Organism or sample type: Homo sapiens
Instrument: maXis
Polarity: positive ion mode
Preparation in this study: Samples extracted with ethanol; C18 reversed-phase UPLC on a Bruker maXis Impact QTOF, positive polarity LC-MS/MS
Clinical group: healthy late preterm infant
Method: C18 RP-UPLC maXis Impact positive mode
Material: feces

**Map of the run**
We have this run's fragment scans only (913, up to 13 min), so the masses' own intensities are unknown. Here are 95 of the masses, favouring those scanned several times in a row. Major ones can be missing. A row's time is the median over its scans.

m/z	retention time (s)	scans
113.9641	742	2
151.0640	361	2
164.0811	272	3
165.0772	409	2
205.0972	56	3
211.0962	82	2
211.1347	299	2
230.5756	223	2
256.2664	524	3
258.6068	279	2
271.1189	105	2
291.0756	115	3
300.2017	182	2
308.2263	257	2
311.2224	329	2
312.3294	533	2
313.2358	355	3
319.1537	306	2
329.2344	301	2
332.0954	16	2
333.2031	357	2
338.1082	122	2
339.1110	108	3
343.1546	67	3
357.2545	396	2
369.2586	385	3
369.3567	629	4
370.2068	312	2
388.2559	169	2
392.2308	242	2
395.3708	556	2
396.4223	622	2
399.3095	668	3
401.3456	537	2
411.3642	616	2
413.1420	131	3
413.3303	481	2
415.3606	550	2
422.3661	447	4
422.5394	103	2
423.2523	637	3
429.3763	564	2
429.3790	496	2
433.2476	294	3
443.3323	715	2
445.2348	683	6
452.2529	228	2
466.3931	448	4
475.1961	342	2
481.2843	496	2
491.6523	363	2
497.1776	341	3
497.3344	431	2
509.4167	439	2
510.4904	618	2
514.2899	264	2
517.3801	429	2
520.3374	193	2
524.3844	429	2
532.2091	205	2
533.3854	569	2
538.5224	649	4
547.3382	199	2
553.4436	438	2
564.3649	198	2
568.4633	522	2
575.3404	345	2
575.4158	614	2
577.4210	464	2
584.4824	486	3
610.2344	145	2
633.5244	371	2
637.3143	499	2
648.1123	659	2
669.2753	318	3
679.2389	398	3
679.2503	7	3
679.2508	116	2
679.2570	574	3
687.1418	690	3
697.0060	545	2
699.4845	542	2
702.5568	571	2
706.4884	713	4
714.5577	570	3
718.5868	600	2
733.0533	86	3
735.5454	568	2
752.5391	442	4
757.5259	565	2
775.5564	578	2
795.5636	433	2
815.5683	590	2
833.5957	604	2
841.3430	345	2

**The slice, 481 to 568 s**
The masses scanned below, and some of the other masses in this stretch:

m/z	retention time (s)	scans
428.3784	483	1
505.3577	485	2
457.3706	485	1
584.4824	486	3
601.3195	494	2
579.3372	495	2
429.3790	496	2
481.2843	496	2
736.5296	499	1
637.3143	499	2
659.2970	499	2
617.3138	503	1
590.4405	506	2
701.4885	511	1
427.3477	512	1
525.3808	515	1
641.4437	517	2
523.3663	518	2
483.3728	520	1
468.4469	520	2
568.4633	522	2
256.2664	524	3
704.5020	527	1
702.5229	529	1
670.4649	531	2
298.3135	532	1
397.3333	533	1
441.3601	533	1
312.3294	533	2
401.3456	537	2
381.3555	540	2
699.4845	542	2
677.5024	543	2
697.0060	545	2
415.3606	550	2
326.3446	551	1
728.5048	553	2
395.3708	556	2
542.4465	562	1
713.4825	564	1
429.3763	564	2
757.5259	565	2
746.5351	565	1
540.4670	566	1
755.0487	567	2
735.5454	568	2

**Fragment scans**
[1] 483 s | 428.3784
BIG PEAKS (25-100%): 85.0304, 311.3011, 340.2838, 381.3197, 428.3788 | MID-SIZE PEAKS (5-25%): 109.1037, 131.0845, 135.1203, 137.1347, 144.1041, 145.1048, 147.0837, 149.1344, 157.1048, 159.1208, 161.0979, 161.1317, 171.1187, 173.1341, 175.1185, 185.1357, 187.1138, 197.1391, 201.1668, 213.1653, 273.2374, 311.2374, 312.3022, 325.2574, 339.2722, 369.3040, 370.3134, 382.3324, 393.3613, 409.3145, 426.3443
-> Neutral losses: C3H9N to 369.3040. By mass alone: 149.1344 C11H17+, 137.1347 C10H17+, 85.0304 C4H5O2+. Formula: undetermined. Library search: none.

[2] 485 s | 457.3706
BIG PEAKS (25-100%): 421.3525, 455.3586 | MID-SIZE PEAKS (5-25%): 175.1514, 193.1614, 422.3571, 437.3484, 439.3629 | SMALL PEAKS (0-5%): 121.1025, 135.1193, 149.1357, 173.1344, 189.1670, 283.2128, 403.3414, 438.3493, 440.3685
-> Precursor ion composition C30H49O3+; no structure assigned.
Assigned peaks: m/z 121.1025 C9H13+; m/z 193.1614 C13H21O+; m/z 421.3525 C30H45O+ (2 H2O lost); m/z 439.3629 C30H47O2+ (H2O lost)

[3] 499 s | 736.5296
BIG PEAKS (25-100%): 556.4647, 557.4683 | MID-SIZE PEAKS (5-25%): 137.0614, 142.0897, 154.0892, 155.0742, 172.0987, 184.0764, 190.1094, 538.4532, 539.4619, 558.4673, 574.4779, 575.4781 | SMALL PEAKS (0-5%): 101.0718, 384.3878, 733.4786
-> Likely formula C38H73NO12 ([M+H]+, ion C38H74NO12+).
Assigned peaks: m/z 137.0614 C8H9O2+; m/z 172.0987 C8H14NO3+; m/z 184.0764 C12H10NO+; m/z 190.1094 C8H16NO4+; m/z 538.4532 C32H60NO5+; m/z 556.4647 C32H62NO6+
Candidates for C38H73NO12 [M+H]+, with the chance of each: CCCCCCCCCCCCCCCCCCCCCCC(O)C(=O)NC(COC1OC(CO)C(O)C(O)C1O)C(O)C(O)CCCC(=O)O (in silico) (0.13); other (0.87)

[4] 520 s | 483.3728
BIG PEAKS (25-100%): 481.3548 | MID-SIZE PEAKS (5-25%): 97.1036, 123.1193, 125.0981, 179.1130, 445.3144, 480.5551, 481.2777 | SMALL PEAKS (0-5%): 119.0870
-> By mass alone: 123.1193 C9H15+. Tentative formulas, best first: C28H51O6+ 0.14. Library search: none.

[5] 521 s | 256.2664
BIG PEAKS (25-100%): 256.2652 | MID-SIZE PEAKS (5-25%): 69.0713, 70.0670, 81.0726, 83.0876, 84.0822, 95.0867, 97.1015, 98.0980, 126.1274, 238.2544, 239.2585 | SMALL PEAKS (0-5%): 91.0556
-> Likely formula C16H33NO ([M+H]+, ion C16H34NO+).
Assigned peaks: m/z 69.0713 C5H9+; m/z 70.0670 C4H8N+; m/z 83.0876 C6H11+; m/z 84.0822 C5H10N+; m/z 95.0867 C7H11+; m/z 97.1015 C7H13+; m/z 98.0980 C6H12N+; m/z 126.1274 C8H16N+; m/z 238.2544 C16H32N+ (H2O lost); m/z 256.2652 C16H34NO+ (precursor)

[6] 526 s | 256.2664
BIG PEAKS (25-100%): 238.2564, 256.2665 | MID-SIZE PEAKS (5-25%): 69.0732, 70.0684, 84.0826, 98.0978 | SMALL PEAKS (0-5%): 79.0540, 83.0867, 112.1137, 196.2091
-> Likely formula C16H33NO ([M+H]+, ion C16H34NO+).
Assigned peaks: m/z 79.0540 C6H7+; m/z 83.0867 C6H11+; m/z 84.0826 C5H10N+; m/z 98.0978 C6H12N+; m/z 112.1137 C7H14N+; m/z 196.2091 C13H26N+ (C3H8O lost); m/z 238.2564 C16H32N+ (H2O lost); m/z 256.2665 C16H34NO+ (precursor)

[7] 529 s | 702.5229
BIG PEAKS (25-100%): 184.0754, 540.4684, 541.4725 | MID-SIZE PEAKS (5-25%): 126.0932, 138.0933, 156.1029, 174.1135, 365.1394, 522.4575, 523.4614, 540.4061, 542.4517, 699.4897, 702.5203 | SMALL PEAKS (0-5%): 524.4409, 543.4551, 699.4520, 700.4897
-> Neutral losses: C6H10O5 to 540.4684, C6H12O6 to 522.4575. Formula: undetermined. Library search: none.

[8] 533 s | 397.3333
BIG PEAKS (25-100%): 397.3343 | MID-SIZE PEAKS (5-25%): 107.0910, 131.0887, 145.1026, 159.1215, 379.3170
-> Ion formula probably C24H45O4+. A better scan would help confirm this.

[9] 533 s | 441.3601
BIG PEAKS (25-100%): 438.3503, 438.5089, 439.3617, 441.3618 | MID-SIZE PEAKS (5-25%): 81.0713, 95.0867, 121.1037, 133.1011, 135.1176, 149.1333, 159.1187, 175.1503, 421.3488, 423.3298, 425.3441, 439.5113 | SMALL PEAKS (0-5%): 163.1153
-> By mass alone: 121.1037 C9H13+, 95.0867 C7H11+, 81.0713 C6H9+. Formula: undetermined. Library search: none.

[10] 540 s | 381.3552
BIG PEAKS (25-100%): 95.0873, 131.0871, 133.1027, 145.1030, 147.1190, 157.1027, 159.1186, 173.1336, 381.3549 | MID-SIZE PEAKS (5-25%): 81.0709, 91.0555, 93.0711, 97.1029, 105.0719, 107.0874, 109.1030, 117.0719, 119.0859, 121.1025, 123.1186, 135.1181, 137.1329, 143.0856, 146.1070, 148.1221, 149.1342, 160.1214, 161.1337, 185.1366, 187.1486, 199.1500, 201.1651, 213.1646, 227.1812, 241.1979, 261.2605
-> Likely formula C28H48O2 ([M+H-2H2O]+, ion C28H45+).
Assigned peaks: m/z 81.0709 C6H9+; m/z 91.0555 C7H7+; m/z 93.0711 C7H9+; m/z 95.0873 C7H11+; m/z 97.1029 C7H13+; m/z 105.0719 C8H9+; m/z 107.0874 C8H11+; m/z 109.1030 C8H13+; m/z 117.0719 C9H9+; m/z 119.0859 C9H11+; m/z 121.1025 C9H13+; m/z 123.1186 C9H15+; m/z 131.0871 C10H11+; m/z 133.1027 C10H13+; m/z 135.1181 C10H15+; m/z 137.1329 C10H17+; m/z 143.0856 C11H11+; m/z 145.1030 C11H13+; m/z 147.1190 C11H15+; m/z 149.1342 C11H17+; m/z 157.1027 C12H13+; m/z 159.1186 C12H15+; m/z 161.1337 C12H17+; m/z 173.1336 C13H17+; m/z 187.1486 C14H19+; m/z 199.1500 C15H19+; m/z 201.1651 C15H21+; m/z 213.1646 C16H21+; m/z 227.1812 C17H23+; m/z 241.1979 C18H25+; m/z 261.2605 C19H33+; m/z 381.3549 C28H45+ (precursor)

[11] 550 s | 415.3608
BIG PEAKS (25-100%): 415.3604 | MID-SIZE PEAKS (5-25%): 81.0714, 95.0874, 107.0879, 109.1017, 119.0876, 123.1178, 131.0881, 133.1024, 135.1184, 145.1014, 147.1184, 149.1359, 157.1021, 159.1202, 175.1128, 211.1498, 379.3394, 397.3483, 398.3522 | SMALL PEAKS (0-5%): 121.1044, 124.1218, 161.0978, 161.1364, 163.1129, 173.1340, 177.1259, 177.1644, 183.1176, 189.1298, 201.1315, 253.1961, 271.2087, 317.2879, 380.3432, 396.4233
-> Likely formula C28H46O2 ([M+H]+, ion C28H47O2+).
Assigned peaks: m/z 81.0714 C6H9+; m/z 95.0874 C7H11+; m/z 107.0879 C8H11+; m/z 109.1017 C8H13+; m/z 119.0876 C9H11+; m/z 123.1178 C9H15+; m/z 133.1024 C10H13+; m/z 135.1184 C10H15+; m/z 145.1014 C11H13+; m/z 147.1184 C11H15+; m/z 157.1021 C12H13+; m/z 161.0978 C11H13O+; m/z 163.1129 C11H15O+; m/z 173.1340 C13H17+; m/z 175.1128 C12H15O+; m/z 177.1644 C13H21+; m/z 183.1176 C14H15+; m/z 189.1298 C13H17O+; m/z 211.1498 C16H19+; m/z 271.2087 C19H27O+; m/z 317.2879 C22H37O+ (C6H10O lost); m/z 379.3394 C28H43+ (2 H2O lost); m/z 397.3483 C28H45O+ (H2O lost); m/z 415.3604 C28H47O2+ (precursor)
Candidates for C28H46O2 [M+H]+, with the chance of each: CC(CCCC(C)(C)C)C1CCC2C3C(=O)C=C4CC(O)CCC4(C)C3CCC12C (0.07); C=C(CCC(C)C1CCC2C3C(O)C(O)C4=CCCCC4(C)C3CCC12C)C(C)C (0.03); other (0.90)

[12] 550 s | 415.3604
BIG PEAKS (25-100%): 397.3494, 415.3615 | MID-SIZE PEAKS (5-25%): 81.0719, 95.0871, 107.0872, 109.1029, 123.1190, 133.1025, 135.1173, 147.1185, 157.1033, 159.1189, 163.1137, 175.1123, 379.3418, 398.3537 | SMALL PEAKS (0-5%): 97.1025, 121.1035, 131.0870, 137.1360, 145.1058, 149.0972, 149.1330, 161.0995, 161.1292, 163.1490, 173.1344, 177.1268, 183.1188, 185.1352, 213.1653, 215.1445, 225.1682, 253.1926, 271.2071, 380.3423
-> Likely formula C28H46O2 ([M+H]+, ion C28H47O2+).
Assigned peaks: m/z 81.0719 C6H9+; m/z 95.0871 C7H11+; m/z 97.1025 C7H13+; m/z 107.0872 C8H11+; m/z 109.1029 C8H13+; m/z 121.1035 C9H13+; m/z 123.1190 C9H15+; m/z 131.0870 C10H11+; m/z 133.1025 C10H13+; m/z 135.1173 C10H15+; m/z 147.1185 C11H15+; m/z 149.0972 C10H13O+; m/z 149.1330 C11H17+; m/z 157.1033 C12H13+; m/z 159.1189 C12H15+; m/z 163.1137 C11H15O+; m/z 163.1490 C12H19+; m/z 173.1344 C13H17+; m/z 175.1123 C12H15O+; m/z 177.1268 C12H17O+; m/z 183.1188 C14H15+; m/z 185.1352 C14H17+; m/z 213.1653 C16H21+; m/z 215.1445 C15H19O+; m/z 271.2071 C19H27O+; m/z 379.3418 C28H43+ (2 H2O lost); m/z 397.3494 C28H45O+ (H2O lost); m/z 415.3615 C28H47O2+ (precursor)
Candidates for C28H46O2 [M+H]+, with the chance of each: CC(C)C(C)CCC(C)C1CCC2C3C(C=O)=C4CC(O)CCC4(C)C3CCC12C (0.17); 7-Ketocampesterol, CC(C)C(C)CCC(C)C1CCC2C3C(=O)C=C4CC(O)CCC4(C)C3CCC12C (0.12); CCC(CCCC1CCC2C3C(=O)C=C4CC(O)CCC4(C)C3CCC12C)C(C)C (0.03); other (0.68)

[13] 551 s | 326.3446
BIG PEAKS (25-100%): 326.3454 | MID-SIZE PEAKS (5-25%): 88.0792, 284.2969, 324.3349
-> Likely formula C21H43NO ([M+H]+, ion C21H44NO+).
Assigned peaks: m/z 284.2969 C18H38NO+ (C3H6 lost); m/z 326.3454 C21H44NO+ (precursor)

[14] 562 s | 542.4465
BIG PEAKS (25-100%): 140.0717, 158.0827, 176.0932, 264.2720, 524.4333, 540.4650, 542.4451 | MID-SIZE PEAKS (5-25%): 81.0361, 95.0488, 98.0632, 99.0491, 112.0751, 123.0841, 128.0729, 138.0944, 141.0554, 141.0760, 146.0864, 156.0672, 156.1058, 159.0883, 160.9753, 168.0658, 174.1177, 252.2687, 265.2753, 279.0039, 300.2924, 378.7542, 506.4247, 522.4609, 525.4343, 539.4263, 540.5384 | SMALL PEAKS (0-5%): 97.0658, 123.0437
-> Neutral losses: H2O to 524.4333. By mass alone: 128.0729 C6H10NO2+. Formula: undetermined. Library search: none.

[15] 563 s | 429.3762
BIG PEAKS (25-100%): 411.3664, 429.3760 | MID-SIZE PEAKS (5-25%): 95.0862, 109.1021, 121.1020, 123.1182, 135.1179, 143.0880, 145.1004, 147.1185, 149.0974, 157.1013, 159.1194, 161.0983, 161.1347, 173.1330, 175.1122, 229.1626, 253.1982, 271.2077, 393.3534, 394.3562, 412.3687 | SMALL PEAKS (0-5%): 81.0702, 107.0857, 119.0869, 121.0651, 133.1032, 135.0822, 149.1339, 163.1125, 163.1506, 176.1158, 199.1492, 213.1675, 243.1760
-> [M+H]+ of C29H48O2; a weak lead is CCC(CCC(C)C1CCC2C3C(=O)C=C4CC(O)CCC4(C)C3CCC12C)C(C)C or something close to it. Class: Steroids and steroid derivatives.
Assigned peaks: m/z 81.0702 C6H9+; m/z 95.0862 C7H11+; m/z 107.0857 C8H11+; m/z 109.1021 C8H13+; m/z 119.0869 C9H11+; m/z 121.0651 C8H9O+; m/z 121.1020 C9H13+; m/z 123.1182 C9H15+; m/z 133.1032 C10H13+; m/z 135.0822 C9H11O+; m/z 135.1179 C10H15+; m/z 143.0880 C11H11+; m/z 145.1004 C11H13+; m/z 147.1185 C11H15+; m/z 149.0974 C10H13O+; m/z 149.1339 C11H17+; m/z 157.1013 C12H13+; m/z 159.1194 C12H15+; m/z 161.0983 C11H13O+; m/z 161.1347 C12H17+; m/z 163.1125 C11H15O+; m/z 163.1506 C12H19+; m/z 173.1330 C13H17+; m/z 175.1122 C12H15O+; m/z 199.1492 C15H19+; m/z 229.1626 C16H21O+; m/z 243.1760 C17H23O+; m/z 271.2077 C19H27O+; m/z 393.3534 C29H45+ (2 H2O lost); m/z 411.3664 C29H47O+ (H2O lost); m/z 429.3760 C29H49O2+ (precursor)
Candidates for C29H48O2 [M+H]+, with the chance of each: CCC(CCC(C)C1CCC2C3C(=O)C=C4CC(O)CCC4(C)C3CCC12C)C(C)C (0.24); 6alpha-hydroxystigmast-4-en-3-one, CCC(CCC(C)C1CCC2C3CC(O)C4=CC(=O)CCC4(C)C3CCC12C)C(C)C (0.10); CCC(CCC(C)C1CCC2C3C(C=O)=C4CC(O)CCC4(C)C3CCC12C)C(C)C (0.05); other (0.61)

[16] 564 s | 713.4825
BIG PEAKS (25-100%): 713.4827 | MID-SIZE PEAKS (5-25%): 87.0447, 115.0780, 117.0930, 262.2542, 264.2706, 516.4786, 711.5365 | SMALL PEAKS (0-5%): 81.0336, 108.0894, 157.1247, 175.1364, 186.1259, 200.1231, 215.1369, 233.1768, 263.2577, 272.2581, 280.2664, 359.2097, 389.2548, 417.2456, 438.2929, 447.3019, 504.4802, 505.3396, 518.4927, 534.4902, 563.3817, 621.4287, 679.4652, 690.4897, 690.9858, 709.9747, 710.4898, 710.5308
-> By mass alone: 157.1247 C9H17O2+, 87.0447 C4H7O2+. Formula: undetermined. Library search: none.

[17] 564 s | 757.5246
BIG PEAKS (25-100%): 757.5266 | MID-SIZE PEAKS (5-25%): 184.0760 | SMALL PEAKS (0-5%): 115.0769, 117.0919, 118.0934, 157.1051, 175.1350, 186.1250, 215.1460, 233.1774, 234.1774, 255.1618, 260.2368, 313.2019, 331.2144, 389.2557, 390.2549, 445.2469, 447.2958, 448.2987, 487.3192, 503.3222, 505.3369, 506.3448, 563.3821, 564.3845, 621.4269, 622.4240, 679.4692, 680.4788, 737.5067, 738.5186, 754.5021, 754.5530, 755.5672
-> Ion formula probably C42H75N2NaO6P+. This ion alone may not settle the call.
Assigned peaks: m/z 115.0769 C6H11O2+; m/z 117.0919 C6H13O2+; m/z 186.1250 C11H17NNa+; m/z 215.1460 C15H19O+; m/z 757.5266 C42H75N2NaO6P+ (precursor)

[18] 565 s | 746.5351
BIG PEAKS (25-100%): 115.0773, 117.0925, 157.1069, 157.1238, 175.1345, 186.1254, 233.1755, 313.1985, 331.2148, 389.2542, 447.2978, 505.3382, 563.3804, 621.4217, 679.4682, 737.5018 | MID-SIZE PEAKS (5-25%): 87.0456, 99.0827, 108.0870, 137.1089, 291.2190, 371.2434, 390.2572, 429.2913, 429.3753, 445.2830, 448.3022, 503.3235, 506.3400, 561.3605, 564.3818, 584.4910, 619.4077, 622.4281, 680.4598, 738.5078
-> By mass alone: 137.1089 C8H13N2+, 99.0827 C6H11O+, 87.0456 C4H7O2+. Formula: undetermined. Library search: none.

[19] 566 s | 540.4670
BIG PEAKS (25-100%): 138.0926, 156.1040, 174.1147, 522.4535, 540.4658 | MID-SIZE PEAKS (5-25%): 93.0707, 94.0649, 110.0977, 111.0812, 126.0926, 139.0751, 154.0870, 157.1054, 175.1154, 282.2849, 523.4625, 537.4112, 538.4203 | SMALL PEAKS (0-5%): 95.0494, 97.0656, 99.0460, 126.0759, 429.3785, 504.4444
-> Likely the lipid Cer 32:2;O4 (C32H61NO5, [M+H]+).
Assigned peaks: m/z 93.0707 C7H9+; m/z 94.0649 C6H8N+; m/z 95.0494 C6H7O+; m/z 97.0656 C6H9O+; m/z 99.0460 C5H7O2+; m/z 110.0977 C7H12N+; m/z 111.0812 C7H11O+; m/z 126.0926 C7H12NO+; m/z 138.0926 C8H12NO+; m/z 139.0751 C8H11O2+; m/z 154.0870 C8H12NO2+; m/z 156.1040 C8H14NO2+; m/z 174.1147 C8H16NO3+; m/z 429.3785 C29H49O2+; m/z 504.4444 C32H58NO3+ (2 H2O lost); m/z 522.4535 C32H60NO4+ (H2O lost); m/z 540.4658 C32H62NO5+ (precursor)

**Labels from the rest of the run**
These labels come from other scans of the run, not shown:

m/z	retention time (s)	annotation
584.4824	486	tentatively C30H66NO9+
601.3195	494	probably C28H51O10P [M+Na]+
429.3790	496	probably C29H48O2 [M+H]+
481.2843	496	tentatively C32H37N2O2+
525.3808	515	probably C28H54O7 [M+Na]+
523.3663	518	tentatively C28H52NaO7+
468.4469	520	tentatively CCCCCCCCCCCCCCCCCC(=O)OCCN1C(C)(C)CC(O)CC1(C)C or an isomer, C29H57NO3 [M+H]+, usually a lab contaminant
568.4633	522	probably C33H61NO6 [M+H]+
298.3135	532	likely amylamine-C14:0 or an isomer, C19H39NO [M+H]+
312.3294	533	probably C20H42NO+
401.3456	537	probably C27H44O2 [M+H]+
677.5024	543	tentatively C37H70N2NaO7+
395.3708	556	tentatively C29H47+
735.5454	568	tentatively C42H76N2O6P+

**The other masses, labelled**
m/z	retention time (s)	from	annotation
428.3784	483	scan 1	not assigned
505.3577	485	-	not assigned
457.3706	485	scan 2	C30H49O3+
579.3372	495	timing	probably [M+H]+ of the molecule that gives 601.3195 (C28H51O10P)
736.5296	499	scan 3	probably C38H73NO12 [M+H]+
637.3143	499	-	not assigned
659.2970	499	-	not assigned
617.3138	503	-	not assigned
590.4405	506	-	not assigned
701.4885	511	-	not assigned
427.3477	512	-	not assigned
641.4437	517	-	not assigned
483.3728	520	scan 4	not assigned
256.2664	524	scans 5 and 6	probably C16H33NO [M+H]+
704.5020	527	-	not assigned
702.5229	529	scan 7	not assigned
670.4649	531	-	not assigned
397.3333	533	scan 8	tentatively C24H45O4+
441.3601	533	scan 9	not assigned
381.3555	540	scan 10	probably C28H48O2 [M+H-2H2O]+
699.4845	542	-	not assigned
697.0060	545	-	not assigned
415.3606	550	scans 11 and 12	probably C28H46O2 [M+H]+
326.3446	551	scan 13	probably C21H43NO [M+H]+
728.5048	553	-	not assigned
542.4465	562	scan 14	not assigned
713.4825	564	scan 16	not assigned
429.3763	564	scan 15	tentatively CCC(CCC(C)C1CCC2C3C(=O)C=C4CC(O)CCC4(C)C3CCC12C)C(C)C or an isomer, C29H48O2 [M+H]+
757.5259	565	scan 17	tentatively C42H75N2NaO6P+
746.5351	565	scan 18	not assigned
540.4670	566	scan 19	likely Cer 32:2;O4, C32H61NO5 [M+H]+
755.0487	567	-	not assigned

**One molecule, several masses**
- At 494 s, 2 masses probably come from one molecule, C28H51O10P: 601.3195 [M+Na]+ and 579.3372 [M+H]+.